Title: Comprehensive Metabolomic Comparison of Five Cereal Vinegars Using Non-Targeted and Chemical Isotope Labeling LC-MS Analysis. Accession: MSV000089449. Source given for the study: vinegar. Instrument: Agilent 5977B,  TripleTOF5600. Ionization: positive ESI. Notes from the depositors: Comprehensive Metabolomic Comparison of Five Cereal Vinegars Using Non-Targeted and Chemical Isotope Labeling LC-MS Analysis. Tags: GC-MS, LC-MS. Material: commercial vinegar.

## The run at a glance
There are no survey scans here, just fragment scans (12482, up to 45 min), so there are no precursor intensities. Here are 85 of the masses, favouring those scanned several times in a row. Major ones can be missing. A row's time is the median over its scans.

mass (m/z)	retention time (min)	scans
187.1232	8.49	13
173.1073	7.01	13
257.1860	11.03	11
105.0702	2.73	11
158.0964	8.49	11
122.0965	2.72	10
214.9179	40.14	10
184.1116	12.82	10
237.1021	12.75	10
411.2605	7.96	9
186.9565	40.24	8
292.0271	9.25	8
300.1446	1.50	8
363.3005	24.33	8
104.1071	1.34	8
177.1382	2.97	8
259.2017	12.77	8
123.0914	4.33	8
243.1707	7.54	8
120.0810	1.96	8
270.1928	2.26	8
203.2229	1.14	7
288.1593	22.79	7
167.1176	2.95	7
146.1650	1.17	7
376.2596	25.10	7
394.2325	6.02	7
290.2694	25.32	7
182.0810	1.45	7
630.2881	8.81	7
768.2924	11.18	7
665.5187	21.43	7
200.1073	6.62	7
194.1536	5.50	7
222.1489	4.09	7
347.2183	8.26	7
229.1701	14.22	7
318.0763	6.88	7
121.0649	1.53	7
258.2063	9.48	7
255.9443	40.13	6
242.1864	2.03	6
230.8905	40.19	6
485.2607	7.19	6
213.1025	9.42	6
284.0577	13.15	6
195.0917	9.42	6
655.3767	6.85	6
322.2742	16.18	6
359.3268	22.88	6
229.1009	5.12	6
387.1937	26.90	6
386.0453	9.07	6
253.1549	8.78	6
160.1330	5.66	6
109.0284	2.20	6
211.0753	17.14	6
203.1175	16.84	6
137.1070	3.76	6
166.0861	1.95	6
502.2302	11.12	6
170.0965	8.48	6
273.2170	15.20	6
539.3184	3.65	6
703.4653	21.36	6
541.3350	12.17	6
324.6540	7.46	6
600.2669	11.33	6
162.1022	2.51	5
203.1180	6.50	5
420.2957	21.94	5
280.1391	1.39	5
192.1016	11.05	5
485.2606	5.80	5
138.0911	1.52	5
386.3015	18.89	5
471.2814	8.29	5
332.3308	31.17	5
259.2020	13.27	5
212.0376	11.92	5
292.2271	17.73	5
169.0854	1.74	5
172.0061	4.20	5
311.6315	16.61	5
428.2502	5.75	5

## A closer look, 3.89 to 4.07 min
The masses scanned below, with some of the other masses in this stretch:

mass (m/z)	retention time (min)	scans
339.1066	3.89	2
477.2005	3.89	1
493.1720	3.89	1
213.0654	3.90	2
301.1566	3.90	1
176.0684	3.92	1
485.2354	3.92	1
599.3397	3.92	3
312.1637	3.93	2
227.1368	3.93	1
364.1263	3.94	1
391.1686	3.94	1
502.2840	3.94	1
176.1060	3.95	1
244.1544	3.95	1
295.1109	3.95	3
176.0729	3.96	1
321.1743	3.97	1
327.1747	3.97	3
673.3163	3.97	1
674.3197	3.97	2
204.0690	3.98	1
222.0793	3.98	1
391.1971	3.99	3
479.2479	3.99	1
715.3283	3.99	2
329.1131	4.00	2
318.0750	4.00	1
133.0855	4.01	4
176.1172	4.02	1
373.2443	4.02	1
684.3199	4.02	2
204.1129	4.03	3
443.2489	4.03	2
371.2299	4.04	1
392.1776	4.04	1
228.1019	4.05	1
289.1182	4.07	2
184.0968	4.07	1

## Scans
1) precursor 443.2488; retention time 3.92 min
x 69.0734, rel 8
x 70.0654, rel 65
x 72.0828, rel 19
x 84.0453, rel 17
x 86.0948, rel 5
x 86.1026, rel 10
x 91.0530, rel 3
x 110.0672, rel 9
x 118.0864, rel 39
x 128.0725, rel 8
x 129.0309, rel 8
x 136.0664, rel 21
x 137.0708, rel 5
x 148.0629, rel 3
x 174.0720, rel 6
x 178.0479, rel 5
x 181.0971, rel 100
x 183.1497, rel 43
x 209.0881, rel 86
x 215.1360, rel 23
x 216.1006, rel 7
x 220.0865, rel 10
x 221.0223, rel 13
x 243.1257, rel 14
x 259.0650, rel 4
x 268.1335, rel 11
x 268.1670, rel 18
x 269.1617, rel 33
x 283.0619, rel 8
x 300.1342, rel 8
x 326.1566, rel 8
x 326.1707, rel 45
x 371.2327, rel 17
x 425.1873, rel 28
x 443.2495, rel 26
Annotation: By mass alone: 118.0864 C5H12NO2+, 84.0453 C4H6NO+, 70.0654 C4H8N+. No formula scored well. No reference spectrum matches.

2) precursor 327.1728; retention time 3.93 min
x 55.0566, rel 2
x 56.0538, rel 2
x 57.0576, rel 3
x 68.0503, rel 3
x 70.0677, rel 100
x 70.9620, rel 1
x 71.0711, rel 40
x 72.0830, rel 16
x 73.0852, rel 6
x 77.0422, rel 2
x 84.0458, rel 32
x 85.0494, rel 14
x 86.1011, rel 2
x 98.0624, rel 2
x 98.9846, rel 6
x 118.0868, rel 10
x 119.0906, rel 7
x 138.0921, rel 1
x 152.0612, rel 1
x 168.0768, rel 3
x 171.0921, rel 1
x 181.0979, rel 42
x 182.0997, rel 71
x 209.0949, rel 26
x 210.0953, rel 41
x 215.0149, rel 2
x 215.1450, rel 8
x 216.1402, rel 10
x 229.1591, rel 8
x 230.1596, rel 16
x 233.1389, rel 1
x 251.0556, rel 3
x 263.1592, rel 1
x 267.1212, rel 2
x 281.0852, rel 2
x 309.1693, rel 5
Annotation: Best ion formula, uncertain: C15H24N3O5+. What was isolated is the M+1 isotope of that ion.

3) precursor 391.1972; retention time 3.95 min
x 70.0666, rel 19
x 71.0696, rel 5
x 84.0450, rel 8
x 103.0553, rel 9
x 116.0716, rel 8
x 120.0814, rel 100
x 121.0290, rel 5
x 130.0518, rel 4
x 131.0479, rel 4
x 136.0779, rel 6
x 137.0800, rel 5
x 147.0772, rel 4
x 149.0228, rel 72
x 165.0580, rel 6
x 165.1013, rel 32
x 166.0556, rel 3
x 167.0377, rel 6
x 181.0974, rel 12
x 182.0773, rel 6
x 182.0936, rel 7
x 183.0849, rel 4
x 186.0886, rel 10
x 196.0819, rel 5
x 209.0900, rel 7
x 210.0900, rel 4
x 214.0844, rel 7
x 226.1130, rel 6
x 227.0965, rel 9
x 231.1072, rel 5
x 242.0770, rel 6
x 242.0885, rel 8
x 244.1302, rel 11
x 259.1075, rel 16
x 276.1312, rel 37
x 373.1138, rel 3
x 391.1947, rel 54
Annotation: By mass alone: 120.0814 C8H10N+, 116.0716 C5H10NO2+, 103.0553 C8H7+, 84.0450 C4H6NO+. No formula scored well. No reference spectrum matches.

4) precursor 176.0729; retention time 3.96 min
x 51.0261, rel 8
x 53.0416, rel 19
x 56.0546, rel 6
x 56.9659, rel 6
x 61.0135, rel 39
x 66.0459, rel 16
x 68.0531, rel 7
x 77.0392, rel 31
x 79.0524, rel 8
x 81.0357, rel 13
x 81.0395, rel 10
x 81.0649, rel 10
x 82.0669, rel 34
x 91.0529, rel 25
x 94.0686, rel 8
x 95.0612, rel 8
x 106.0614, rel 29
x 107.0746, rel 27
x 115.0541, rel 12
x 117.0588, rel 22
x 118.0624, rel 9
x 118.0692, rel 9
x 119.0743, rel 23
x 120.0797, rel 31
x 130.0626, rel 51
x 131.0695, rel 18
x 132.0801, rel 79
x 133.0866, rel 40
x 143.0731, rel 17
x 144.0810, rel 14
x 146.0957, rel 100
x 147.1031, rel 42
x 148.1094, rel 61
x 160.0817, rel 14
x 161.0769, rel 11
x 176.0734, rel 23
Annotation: By mass alone: 77.0392 C6H5+. No formula scored well. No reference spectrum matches.

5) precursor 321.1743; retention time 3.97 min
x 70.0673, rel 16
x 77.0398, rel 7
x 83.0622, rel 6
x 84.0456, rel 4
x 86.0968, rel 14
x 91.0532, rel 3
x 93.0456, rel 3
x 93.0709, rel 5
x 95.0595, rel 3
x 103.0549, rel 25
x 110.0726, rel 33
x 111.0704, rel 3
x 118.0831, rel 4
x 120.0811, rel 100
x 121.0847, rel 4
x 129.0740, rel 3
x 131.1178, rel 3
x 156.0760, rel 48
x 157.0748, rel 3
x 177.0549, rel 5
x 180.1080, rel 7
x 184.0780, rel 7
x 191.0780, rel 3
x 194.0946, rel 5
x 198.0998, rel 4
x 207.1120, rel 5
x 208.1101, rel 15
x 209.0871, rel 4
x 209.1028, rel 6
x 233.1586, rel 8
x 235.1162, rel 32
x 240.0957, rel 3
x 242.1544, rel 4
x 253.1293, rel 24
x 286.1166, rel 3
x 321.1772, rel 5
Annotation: By mass alone: 120.0811 C8H10N+, 103.0549 C8H7+, 93.0709 C7H9+, 86.0968 C5H12N+, 77.0398 C6H5+. No formula scored well. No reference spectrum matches.

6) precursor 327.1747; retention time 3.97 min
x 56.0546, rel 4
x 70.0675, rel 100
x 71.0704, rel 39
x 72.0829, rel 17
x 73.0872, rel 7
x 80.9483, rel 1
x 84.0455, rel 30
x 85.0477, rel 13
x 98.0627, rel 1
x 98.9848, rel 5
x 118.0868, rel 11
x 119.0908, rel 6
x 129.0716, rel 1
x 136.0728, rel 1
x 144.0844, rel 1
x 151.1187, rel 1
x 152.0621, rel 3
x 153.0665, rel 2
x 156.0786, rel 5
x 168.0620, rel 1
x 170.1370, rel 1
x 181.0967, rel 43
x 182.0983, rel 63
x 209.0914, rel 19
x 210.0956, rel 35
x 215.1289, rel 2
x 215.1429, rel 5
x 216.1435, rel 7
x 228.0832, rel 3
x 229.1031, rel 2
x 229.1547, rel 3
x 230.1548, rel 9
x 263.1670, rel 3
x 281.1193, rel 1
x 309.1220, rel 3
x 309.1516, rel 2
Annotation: Composition C15H24N3O5+; not identified further. What was isolated is the M+1 isotope of that ion.

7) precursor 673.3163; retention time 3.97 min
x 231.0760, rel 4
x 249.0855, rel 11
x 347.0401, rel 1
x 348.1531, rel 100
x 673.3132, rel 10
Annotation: Composition C30H46N6NaO10+; not identified further. This ion alone may not settle the call. Confidence 0.98.

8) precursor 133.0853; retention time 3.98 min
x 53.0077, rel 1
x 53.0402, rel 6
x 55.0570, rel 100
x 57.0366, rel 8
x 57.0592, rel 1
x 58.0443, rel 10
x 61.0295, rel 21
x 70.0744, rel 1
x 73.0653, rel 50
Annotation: Ion C6H13O3+, likely [M+H]+ of C6H12O3; structure open. Much of the strong signal is not assigned to this ion.

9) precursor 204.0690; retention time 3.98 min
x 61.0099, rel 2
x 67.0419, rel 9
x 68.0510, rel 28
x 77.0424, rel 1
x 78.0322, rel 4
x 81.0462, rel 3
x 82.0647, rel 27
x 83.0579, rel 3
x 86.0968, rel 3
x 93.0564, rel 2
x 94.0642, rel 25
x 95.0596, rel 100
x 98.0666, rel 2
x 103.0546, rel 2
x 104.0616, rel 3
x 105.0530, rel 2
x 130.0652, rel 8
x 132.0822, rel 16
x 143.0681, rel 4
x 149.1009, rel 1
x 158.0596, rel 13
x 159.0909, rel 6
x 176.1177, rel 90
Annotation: Best ion formula, uncertain: C8H14NO3S+. This ion alone may not settle the call. Much of the strong signal is not assigned to this ion.

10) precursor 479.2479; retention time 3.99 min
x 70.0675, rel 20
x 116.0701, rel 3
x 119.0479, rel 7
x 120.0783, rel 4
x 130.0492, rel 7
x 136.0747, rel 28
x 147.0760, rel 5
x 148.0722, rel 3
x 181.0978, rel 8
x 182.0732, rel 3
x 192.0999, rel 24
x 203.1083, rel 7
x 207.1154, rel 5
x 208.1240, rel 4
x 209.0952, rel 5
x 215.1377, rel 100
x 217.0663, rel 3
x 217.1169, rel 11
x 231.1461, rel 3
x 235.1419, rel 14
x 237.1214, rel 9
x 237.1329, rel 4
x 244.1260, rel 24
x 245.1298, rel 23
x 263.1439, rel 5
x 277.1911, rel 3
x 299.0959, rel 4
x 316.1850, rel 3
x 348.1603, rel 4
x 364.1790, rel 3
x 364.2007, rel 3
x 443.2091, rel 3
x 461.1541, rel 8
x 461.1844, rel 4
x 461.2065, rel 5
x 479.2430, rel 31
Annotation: Best ion formula, uncertain: C21H36N4NaO7+. This ion alone may not settle the call. Confidence 0.77.
Assigned peaks: 147.0760: C5H11N2O3+; 181.0978: C9H13N2O2+; 192.0999: C9H15NNaO2+; 203.1083: C13H15O2+; 215.1377: C8H20N2NaO3+; 217.1169: C7H18N2NaO4+; 244.1260: C8H19N3NaO4+; 263.1439: C19H19O+

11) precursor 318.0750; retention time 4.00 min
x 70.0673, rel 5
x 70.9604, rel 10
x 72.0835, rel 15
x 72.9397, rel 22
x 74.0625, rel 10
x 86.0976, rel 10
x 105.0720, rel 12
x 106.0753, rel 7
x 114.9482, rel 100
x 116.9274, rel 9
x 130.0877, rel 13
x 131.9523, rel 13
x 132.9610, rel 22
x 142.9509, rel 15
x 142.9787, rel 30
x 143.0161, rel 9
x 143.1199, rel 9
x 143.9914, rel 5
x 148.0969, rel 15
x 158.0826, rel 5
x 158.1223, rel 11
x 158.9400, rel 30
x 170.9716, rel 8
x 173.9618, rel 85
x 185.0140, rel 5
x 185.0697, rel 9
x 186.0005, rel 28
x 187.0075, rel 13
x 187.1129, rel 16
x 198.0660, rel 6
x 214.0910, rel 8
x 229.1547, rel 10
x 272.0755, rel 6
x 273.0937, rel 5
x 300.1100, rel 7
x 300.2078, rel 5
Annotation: By mass alone: 148.0969 C6H14NO3+, 130.0877 C6H12NO2+, 86.0976 C5H12N+. No formula scored well. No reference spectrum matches.

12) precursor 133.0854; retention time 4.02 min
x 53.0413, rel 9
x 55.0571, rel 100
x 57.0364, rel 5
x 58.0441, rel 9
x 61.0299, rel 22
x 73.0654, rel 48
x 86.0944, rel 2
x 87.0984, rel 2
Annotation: Ion C6H13O3+, likely [M+H]+ of C6H12O3; structure open. Much of the strong signal is not assigned to this ion.

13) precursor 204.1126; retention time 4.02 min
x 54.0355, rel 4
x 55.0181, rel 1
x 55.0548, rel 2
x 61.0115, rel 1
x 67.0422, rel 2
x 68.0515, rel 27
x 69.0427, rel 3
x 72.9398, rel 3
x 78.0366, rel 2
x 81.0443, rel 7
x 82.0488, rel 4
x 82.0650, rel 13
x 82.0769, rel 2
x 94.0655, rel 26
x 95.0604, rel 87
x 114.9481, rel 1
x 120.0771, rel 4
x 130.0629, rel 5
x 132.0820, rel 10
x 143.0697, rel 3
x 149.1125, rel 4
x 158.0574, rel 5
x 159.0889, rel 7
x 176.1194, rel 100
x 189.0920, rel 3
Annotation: Ion C11H14N3O+, likely [M+H]+ of C11H13N3O; structure open. Confidence 0.92.
Assigned peaks: 81.0443: C4H5N2+; 82.0650: C5H8N+; 94.0655: C6H8N+; 95.0604: C5H7N2+; 132.0820: C9H10N+ (C2H4N2O lost); 176.1194: C10H14N3+ (CO lost)

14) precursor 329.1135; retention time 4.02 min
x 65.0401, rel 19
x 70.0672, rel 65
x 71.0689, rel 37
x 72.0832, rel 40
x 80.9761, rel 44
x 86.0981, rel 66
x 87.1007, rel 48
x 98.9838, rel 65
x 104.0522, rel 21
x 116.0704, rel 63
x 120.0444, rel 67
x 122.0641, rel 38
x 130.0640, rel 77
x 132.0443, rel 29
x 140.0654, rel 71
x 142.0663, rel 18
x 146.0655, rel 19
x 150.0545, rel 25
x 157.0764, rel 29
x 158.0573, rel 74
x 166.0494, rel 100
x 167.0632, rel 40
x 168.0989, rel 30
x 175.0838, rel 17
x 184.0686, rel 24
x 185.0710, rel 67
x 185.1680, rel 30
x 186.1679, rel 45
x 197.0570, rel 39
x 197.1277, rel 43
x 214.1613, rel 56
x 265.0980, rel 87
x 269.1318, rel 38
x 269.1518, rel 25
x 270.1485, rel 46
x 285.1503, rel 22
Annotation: Best ion formula, uncertain: C17H17N2O5+. A better scan would help confirm this.

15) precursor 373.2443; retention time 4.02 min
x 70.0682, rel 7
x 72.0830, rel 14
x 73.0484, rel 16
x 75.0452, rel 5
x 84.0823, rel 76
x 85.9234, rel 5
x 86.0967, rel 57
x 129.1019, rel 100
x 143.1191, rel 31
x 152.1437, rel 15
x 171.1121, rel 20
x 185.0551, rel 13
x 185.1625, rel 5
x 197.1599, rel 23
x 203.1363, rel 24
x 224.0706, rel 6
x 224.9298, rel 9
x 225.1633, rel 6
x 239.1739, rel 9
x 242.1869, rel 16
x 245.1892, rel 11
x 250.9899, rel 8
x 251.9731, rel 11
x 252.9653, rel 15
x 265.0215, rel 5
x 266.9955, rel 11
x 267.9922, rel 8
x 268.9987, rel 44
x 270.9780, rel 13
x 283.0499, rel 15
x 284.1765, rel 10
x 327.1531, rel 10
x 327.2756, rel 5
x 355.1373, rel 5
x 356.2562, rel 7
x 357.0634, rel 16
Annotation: Best ion formula, uncertain: C17H33N4O5+.

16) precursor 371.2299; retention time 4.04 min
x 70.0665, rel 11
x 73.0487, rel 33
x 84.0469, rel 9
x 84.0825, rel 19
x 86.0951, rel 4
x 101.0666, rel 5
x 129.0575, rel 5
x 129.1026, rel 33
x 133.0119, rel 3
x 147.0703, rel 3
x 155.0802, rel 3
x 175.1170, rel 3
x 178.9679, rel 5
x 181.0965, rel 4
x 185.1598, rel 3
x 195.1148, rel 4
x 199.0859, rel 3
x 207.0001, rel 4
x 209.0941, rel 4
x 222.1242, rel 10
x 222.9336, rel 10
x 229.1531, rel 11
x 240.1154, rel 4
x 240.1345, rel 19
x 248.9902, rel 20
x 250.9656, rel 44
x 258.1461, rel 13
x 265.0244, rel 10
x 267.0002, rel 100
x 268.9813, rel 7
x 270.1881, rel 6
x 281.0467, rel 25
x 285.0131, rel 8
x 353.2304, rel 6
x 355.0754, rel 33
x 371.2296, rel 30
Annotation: Reads as siloxane background ion. Confidence 0.95.

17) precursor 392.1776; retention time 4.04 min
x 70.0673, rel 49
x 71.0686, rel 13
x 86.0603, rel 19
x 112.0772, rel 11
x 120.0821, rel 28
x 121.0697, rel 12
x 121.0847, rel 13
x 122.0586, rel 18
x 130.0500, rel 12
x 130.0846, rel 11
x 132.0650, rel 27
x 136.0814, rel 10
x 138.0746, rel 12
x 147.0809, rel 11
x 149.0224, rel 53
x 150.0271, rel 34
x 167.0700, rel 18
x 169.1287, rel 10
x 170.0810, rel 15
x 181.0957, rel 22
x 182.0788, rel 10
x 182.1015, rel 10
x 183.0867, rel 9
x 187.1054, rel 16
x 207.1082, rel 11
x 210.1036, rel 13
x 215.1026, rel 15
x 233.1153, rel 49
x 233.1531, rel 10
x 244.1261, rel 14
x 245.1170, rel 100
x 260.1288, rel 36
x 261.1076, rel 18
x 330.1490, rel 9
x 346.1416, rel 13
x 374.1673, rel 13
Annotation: Neutral losses: H2O to 374.1673. By mass alone: 132.0650 C5H10NO3+, 130.0500 C5H8NO3+, 120.0821 C8H10N+, 112.0772 C6H10NO+, 86.0603 C4H8NO+. No formula scored well. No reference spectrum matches.

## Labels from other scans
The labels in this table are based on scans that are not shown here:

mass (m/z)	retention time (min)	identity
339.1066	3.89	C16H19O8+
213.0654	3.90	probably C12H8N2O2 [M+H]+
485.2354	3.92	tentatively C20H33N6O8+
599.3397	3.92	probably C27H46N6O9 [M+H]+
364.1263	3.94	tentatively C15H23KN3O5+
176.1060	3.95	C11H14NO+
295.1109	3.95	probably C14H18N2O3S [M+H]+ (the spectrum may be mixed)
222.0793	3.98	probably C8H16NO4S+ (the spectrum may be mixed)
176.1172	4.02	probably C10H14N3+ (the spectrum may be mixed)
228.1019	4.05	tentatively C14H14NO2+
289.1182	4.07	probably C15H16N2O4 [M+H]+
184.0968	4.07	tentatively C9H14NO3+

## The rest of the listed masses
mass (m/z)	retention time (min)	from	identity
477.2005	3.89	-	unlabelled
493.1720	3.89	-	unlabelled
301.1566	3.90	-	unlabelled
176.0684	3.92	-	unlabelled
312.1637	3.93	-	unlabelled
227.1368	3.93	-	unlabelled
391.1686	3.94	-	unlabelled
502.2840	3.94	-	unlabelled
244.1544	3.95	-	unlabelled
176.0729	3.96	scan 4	unlabelled
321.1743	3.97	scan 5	unlabelled
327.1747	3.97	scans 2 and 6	perhaps an isotope peak of C15H24N3O5+
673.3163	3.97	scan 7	probably C30H46N6NaO10+
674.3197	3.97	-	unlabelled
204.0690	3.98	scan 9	tentatively C8H14NO3S+ (the spectrum may be mixed)
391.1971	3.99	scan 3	unlabelled
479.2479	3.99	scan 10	tentatively C21H36N4NaO7+
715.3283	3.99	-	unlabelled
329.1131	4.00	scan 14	tentatively C17H17N2O5+
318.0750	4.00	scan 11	unlabelled
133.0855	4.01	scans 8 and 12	probably C6H12O3 [M+H]+ (the spectrum may be mixed)
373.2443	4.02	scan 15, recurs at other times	tentatively C17H33N4O5+ (perhaps background, or a peak's tail)
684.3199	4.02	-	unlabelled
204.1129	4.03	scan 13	probably C11H13N3O [M+H]+
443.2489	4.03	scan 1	unlabelled
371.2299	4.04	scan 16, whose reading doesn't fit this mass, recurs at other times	unlabelled (perhaps background, or a peak's tail)
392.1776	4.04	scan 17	unlabelled